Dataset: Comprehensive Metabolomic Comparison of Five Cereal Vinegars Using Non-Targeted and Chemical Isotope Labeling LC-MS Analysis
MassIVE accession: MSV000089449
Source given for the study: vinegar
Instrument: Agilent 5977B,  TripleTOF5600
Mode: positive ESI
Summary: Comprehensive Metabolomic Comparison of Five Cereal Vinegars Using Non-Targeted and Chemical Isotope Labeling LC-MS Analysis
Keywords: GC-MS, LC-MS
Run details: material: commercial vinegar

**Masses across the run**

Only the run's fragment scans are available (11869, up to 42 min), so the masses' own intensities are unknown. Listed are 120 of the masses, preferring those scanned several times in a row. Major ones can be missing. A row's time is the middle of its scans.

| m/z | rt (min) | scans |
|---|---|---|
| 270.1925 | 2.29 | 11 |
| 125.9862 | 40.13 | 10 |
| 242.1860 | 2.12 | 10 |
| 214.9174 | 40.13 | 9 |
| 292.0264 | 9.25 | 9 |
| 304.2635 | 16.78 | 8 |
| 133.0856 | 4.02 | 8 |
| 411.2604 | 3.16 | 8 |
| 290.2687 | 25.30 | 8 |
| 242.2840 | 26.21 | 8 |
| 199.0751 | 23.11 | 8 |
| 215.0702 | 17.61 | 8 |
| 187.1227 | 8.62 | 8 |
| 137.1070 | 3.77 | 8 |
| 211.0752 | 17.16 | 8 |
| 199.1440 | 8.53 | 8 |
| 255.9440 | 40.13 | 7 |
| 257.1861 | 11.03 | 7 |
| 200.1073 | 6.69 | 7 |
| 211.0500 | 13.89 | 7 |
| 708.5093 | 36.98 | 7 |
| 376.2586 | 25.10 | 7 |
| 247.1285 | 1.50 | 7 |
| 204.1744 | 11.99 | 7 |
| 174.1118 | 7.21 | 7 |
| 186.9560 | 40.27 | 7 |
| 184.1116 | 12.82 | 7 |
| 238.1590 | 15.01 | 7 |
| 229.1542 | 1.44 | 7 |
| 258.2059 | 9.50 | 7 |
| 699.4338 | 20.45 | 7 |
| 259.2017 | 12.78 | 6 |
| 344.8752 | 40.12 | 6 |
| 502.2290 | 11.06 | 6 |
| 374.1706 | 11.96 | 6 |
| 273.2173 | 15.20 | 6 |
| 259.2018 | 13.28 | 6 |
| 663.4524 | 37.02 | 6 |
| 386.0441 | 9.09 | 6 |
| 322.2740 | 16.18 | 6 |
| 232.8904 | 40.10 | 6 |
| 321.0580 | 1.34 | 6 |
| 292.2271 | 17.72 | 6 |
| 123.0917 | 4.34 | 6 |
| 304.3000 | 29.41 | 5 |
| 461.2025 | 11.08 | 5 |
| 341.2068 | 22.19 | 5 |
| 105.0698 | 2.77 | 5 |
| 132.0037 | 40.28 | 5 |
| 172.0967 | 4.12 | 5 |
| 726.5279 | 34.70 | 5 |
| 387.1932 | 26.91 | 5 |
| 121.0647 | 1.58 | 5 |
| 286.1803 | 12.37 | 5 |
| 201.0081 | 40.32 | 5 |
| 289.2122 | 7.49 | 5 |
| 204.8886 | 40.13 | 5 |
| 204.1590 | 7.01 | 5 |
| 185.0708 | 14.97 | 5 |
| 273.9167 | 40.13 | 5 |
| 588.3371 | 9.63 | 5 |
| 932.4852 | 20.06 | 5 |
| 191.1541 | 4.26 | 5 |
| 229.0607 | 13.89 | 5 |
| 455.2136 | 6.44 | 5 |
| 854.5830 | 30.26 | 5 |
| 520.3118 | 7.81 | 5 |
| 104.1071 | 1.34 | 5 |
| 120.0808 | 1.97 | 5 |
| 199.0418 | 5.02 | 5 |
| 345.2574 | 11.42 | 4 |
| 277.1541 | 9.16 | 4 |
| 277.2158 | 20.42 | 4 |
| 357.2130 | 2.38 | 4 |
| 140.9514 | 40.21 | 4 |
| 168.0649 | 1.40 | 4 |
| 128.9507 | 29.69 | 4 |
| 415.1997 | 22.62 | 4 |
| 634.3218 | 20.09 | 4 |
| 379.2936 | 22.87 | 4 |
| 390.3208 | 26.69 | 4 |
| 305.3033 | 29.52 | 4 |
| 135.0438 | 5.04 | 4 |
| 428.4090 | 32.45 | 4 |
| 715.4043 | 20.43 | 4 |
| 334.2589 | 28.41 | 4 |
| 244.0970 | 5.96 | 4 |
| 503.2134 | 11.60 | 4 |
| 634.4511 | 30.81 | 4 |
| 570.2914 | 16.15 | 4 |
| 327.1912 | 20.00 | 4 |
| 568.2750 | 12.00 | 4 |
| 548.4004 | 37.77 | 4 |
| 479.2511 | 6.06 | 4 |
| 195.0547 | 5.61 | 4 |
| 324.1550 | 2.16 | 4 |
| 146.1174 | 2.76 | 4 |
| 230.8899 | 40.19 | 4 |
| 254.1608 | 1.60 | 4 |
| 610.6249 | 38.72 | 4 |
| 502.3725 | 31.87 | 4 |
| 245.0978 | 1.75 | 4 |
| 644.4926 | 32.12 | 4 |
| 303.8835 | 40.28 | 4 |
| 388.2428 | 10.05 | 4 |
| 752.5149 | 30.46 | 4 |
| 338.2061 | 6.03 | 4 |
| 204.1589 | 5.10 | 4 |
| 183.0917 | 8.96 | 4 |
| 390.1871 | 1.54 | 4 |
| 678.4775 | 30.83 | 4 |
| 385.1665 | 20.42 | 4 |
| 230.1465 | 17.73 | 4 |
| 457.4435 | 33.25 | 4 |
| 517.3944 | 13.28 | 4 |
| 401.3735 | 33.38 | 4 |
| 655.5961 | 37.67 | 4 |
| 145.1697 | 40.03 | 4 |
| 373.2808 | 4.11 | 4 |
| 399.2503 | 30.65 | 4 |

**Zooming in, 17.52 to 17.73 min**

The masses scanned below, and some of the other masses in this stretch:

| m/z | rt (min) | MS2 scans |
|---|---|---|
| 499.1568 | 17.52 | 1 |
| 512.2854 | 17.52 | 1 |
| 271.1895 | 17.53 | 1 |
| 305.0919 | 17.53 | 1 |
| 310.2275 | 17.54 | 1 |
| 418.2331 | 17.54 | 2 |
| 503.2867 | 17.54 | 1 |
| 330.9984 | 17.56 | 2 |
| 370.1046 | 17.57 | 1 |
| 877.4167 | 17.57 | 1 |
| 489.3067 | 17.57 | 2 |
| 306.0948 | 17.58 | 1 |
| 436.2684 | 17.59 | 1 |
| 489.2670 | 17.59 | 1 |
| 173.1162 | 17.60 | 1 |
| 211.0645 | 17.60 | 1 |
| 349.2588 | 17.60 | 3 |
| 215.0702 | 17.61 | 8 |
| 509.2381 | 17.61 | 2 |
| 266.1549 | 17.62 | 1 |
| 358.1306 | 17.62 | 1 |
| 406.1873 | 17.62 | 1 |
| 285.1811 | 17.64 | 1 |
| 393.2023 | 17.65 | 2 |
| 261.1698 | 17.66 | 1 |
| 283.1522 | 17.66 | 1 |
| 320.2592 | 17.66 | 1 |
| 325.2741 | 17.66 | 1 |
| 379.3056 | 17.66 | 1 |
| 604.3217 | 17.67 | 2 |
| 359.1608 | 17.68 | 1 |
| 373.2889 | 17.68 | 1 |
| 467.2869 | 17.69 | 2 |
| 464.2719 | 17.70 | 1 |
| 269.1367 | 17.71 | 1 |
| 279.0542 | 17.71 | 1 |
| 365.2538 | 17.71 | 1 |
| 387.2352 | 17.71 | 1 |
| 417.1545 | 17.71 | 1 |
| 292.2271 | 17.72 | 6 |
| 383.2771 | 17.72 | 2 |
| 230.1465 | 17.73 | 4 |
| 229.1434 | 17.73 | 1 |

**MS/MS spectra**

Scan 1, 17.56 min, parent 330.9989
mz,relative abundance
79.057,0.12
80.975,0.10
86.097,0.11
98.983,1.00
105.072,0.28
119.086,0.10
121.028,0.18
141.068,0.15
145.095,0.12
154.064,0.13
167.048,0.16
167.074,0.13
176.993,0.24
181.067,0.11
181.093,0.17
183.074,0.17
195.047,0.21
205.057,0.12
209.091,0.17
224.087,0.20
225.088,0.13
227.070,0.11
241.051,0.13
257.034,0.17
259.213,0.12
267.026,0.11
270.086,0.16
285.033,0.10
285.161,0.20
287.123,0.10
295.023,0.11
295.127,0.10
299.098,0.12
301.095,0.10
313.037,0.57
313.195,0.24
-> Losses from the precursor: HCl to 295.023. Fragments with one fitting formula: 119.086 C9H11+, 86.097 C5H12N+. Formula: undetermined. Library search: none.

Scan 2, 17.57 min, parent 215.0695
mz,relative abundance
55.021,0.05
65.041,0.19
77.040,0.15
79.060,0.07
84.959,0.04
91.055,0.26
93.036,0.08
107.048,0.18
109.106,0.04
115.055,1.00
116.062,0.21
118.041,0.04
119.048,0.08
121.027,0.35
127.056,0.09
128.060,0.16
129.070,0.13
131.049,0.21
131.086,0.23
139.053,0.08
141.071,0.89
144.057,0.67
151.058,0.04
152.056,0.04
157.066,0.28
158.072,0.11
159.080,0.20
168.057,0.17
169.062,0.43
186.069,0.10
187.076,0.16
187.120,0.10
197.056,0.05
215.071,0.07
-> Composition C13H11O3+; not identified further.
Annotated peaks: 215.071: C13H11O3+ (precursor) | 187.076: C12H11O2+ | 159.080: C11H11O+ | 157.066: C11H9O+ | 141.071: C11H9+ | 131.086: C10H11+ | 131.049: C9H7O+ | 129.070: C10H9+ | 121.027: C7H5O2+ | 115.055: C9H7+ | 91.055: C7H7+ | 77.040: C6H5+

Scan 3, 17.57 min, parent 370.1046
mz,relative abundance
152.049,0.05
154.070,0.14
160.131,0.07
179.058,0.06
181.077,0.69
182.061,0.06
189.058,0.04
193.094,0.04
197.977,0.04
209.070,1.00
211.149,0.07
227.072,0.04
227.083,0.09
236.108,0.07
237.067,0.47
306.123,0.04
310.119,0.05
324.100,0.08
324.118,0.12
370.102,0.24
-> Candidate ion formulas, none certain: C15H20N3O6S+, score 0.26; C18H16N3O6+, score 0.21. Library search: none.

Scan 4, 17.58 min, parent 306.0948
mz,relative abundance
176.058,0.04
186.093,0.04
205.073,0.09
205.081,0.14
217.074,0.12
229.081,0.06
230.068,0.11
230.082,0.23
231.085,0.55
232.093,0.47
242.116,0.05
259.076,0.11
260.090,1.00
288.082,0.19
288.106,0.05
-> Composition C18H13N2O3+; not identified further. What was isolated is the M+1 isotope of that ion.

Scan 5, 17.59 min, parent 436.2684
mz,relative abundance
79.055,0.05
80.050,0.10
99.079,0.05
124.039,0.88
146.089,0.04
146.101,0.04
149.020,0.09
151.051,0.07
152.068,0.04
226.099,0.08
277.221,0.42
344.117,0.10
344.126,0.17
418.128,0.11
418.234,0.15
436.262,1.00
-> Fragments with one fitting formula: 80.050 C5H6N+, 79.055 C6H7+. Formula: undetermined. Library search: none.

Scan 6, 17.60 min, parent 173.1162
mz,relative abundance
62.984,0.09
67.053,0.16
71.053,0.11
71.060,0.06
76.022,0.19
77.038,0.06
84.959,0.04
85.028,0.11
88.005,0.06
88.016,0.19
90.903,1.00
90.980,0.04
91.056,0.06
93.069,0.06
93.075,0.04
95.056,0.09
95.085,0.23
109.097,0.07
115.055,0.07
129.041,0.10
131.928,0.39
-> Formula: undetermined. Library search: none.

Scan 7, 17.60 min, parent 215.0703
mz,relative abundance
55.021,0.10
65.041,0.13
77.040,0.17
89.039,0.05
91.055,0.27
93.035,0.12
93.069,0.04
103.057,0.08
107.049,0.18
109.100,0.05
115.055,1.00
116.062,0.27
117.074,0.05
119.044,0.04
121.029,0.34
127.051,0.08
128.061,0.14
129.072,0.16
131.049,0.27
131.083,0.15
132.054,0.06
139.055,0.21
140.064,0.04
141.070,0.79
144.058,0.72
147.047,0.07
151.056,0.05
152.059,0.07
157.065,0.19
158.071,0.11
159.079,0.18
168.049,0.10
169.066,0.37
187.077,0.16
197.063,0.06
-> Composition C13H11O3+; not identified further.
Annotated peaks: 169.066: C12H9O+ | 157.065: C11H9O+ | 141.070: C11H9+ | 139.055: C11H7+ | 131.049: C9H7O+ | 121.029: C7H5O2+ | 115.055: C9H7+ | 107.049: C7H7O+ | 93.035: C6H5O+ | 91.055: C7H7+ | 89.039: C7H5+

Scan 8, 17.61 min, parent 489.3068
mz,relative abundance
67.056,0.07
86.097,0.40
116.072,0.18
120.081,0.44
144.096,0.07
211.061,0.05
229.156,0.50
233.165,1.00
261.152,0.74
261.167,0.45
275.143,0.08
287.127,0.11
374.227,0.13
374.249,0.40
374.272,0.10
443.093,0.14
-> Level 4: C27H41FN4OS | [M+H]+.
Annotated peaks: 374.249: C23H36NOS+ | 374.227: C21H32N3OS+ | 287.127: C18H20FS+ | 261.152: C14H18FN4+ | 233.165: C14H21N2O+ | 211.061: C11H7N4O+ | 86.097: C5H12N+

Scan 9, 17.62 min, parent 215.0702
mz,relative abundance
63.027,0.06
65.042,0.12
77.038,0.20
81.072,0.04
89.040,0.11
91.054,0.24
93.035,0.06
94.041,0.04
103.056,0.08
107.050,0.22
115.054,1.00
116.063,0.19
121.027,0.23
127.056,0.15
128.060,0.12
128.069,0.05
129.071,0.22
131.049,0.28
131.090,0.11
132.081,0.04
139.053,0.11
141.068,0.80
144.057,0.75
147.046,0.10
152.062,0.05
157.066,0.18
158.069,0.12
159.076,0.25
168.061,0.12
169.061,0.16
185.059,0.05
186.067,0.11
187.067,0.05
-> C13H11O3+; most likely C13H10O3 as [M+H]+. No structure assigned.
Annotated peaks: 185.059: C12H9O2+ | 157.066: C11H9O+ | 139.053: C11H7+ | 131.049: C9H7O+ | 129.071: C10H9+ | 115.054: C9H7+ | 107.050: C7H7O+ | 93.035: C6H5O+ | 91.054: C7H7+ | 89.040: C7H5+ | 77.038: C6H5+

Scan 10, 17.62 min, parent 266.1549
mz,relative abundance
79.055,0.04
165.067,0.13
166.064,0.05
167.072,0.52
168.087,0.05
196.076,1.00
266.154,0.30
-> Candidate ion formulas, none certain: C18H20NO+, score 0.75. Top candidate: [M+H]+ of C18H19NO. If C18H20NO+: fragments: 196.076 C13H10NO+, 166.064 C12H8N+, 79.055 C6H7+. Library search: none.

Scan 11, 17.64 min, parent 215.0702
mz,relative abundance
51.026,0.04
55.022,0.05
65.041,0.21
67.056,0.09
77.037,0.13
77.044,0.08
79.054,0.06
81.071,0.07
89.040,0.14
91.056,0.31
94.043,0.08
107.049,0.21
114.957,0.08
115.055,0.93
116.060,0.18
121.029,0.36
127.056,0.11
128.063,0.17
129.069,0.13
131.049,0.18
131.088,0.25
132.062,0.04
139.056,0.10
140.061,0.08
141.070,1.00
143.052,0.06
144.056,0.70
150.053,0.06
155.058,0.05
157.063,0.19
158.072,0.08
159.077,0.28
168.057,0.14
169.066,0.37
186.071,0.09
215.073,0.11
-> Composition C13H11O3+; not identified further.
Annotated peaks: 215.073: C13H11O3+ (precursor) | 169.066: C12H9O+ | 141.070: C11H9+ | 139.056: C11H7+ | 131.049: C9H7O+ | 129.069: C10H9+ | 121.029: C7H5O2+ | 115.055: C9H7+ | 107.049: C7H7O+ | 79.054: C6H7+

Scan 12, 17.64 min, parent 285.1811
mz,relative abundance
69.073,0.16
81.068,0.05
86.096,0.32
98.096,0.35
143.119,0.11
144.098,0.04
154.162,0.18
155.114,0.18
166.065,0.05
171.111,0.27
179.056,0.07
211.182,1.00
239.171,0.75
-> Losses from the precursor: C2H2O3 to 211.182. Fragments with one fitting formula: 143.119 C7H15N2O+, 98.096 C6H12N+, 86.096 C5H12N+. Commonly read as 86.096 (leucine or isoleucine immonium), though other structures fit. Formula: undetermined. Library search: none.

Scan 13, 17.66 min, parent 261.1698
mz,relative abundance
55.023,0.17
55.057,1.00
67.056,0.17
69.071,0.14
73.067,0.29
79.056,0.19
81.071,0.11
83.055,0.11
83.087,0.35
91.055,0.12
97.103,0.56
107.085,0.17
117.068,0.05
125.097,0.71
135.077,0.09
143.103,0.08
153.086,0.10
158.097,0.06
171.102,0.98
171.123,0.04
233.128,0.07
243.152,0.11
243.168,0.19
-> Fragments with one fitting formula: 158.097 C11H12N+, 125.097 C8H13O+, 91.055 C7H7+, 83.087 C6H11+, 81.071 C6H9+, 69.071 C5H9+. Formula: undetermined. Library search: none.

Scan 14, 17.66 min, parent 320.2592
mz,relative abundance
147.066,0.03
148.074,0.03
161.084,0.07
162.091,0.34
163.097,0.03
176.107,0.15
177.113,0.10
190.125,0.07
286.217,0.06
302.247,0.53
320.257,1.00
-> C20H34NO2+; most likely C20H33NO2 as [M+H]+. No structure assigned.
Annotated peaks: 320.257: C20H34NO2+ (precursor) | 302.247: C20H32NO+ | 286.217: C19H28NO+ | 176.107: C11H14NO+ | 162.091: C10H12NO+

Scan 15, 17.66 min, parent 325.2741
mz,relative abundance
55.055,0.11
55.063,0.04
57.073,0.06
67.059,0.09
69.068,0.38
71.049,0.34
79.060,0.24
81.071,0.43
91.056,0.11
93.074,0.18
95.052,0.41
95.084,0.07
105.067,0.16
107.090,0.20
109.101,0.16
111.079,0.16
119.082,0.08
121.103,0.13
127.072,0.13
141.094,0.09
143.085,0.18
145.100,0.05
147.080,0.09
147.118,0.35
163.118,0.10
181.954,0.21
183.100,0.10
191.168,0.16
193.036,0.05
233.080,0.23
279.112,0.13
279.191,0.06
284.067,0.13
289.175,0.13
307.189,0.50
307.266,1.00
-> Tentative composition C20H37O3+.

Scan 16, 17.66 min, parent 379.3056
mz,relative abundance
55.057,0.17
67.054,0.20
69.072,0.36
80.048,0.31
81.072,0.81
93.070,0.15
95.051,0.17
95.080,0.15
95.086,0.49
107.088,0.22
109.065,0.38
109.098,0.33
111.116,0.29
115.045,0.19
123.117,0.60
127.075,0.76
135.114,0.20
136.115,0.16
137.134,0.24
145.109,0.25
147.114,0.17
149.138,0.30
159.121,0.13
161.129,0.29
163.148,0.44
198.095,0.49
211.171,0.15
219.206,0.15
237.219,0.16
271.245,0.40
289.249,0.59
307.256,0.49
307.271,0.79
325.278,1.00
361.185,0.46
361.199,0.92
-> Fragments with one fitting formula: 163.148 C12H19+, 137.134 C10H17+, 123.117 C9H15+, 111.116 C8H15+, 95.086 C7H11+, 93.070 C7H9+, 67.054 C5H7+. Formula: undetermined. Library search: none.

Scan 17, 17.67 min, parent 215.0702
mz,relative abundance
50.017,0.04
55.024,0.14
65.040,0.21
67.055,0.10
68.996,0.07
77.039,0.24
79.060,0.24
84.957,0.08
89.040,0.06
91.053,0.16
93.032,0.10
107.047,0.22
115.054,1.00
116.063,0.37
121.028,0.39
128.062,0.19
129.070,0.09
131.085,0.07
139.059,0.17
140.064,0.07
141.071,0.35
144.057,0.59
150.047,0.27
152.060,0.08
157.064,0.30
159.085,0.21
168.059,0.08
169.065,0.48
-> Composition C13H11O3+; not identified further.
Annotated peaks: 169.065: C12H9O+ | 157.064: C11H9O+ | 141.071: C11H9+ | 131.085: C10H11+ | 129.070: C10H9+ | 121.028: C7H5O2+ | 115.054: C9H7+ | 77.039: C6H5+ | 67.055: C5H7+ | 65.040: C5H5+

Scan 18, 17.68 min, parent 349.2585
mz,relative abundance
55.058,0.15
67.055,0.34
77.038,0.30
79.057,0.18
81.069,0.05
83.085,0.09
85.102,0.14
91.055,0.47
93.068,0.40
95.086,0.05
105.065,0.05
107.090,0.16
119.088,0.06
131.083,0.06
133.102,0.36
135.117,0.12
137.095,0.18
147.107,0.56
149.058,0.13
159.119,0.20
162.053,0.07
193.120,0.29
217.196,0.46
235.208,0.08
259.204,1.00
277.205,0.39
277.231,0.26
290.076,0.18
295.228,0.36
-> Losses from the precursor: 3 H2O to 295.228. Fragments with one fitting formula: 135.117 C10H15+, 133.102 C10H13+, 105.065 C3H9N2O2+, 95.086 C7H11+, 91.055 C7H7+, 85.102 C6H13+, 83.085 C6H11+, 67.055 C5H7+. Commonly read as 91.055 (benzyl or tropylium), though other structures fit. Formula: undetermined. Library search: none.

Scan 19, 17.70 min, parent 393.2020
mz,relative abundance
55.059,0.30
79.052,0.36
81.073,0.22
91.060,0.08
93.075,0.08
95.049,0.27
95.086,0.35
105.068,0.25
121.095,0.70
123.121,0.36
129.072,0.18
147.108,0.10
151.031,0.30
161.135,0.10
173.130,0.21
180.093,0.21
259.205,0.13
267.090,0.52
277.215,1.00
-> Fragments with one fitting formula: 95.086 C7H11+. Formula: undetermined. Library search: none.

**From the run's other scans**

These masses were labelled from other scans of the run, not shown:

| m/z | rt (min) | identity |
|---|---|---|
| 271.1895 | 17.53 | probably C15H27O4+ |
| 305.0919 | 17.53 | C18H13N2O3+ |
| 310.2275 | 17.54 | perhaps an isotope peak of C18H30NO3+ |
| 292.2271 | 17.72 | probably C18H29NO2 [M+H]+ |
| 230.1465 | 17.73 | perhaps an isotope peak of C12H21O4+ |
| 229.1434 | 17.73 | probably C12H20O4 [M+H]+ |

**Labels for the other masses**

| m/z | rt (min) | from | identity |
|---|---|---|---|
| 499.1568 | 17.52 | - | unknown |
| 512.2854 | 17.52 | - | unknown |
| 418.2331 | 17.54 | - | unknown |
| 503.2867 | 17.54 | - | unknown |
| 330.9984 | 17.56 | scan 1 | unknown |
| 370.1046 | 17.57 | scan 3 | unknown |
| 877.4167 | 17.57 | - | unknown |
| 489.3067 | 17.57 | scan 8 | probably C27H41FN4OS [M+H]+ |
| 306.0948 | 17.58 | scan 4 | perhaps an isotope peak of C18H13N2O3+ |
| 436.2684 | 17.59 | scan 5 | unknown |
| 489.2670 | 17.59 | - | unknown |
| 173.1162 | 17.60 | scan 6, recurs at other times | unknown (perhaps background, or a peak's tail) |
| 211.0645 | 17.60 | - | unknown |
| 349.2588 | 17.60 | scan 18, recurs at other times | unknown (perhaps background, or a peak's tail) |
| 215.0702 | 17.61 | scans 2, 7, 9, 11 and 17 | probably C13H10O3 [M+H]+ |
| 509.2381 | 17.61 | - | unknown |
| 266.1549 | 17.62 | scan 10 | unknown |
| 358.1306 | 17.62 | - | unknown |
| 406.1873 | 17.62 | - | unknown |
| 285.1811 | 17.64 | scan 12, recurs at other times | unknown (perhaps background, or a peak's tail) |
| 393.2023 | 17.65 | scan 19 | unknown |
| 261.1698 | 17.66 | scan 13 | unknown |
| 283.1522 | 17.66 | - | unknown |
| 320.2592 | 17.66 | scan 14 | probably C20H33NO2 [M+H]+ |
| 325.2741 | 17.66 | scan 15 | tentatively C20H37O3+ |
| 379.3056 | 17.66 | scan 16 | unknown |
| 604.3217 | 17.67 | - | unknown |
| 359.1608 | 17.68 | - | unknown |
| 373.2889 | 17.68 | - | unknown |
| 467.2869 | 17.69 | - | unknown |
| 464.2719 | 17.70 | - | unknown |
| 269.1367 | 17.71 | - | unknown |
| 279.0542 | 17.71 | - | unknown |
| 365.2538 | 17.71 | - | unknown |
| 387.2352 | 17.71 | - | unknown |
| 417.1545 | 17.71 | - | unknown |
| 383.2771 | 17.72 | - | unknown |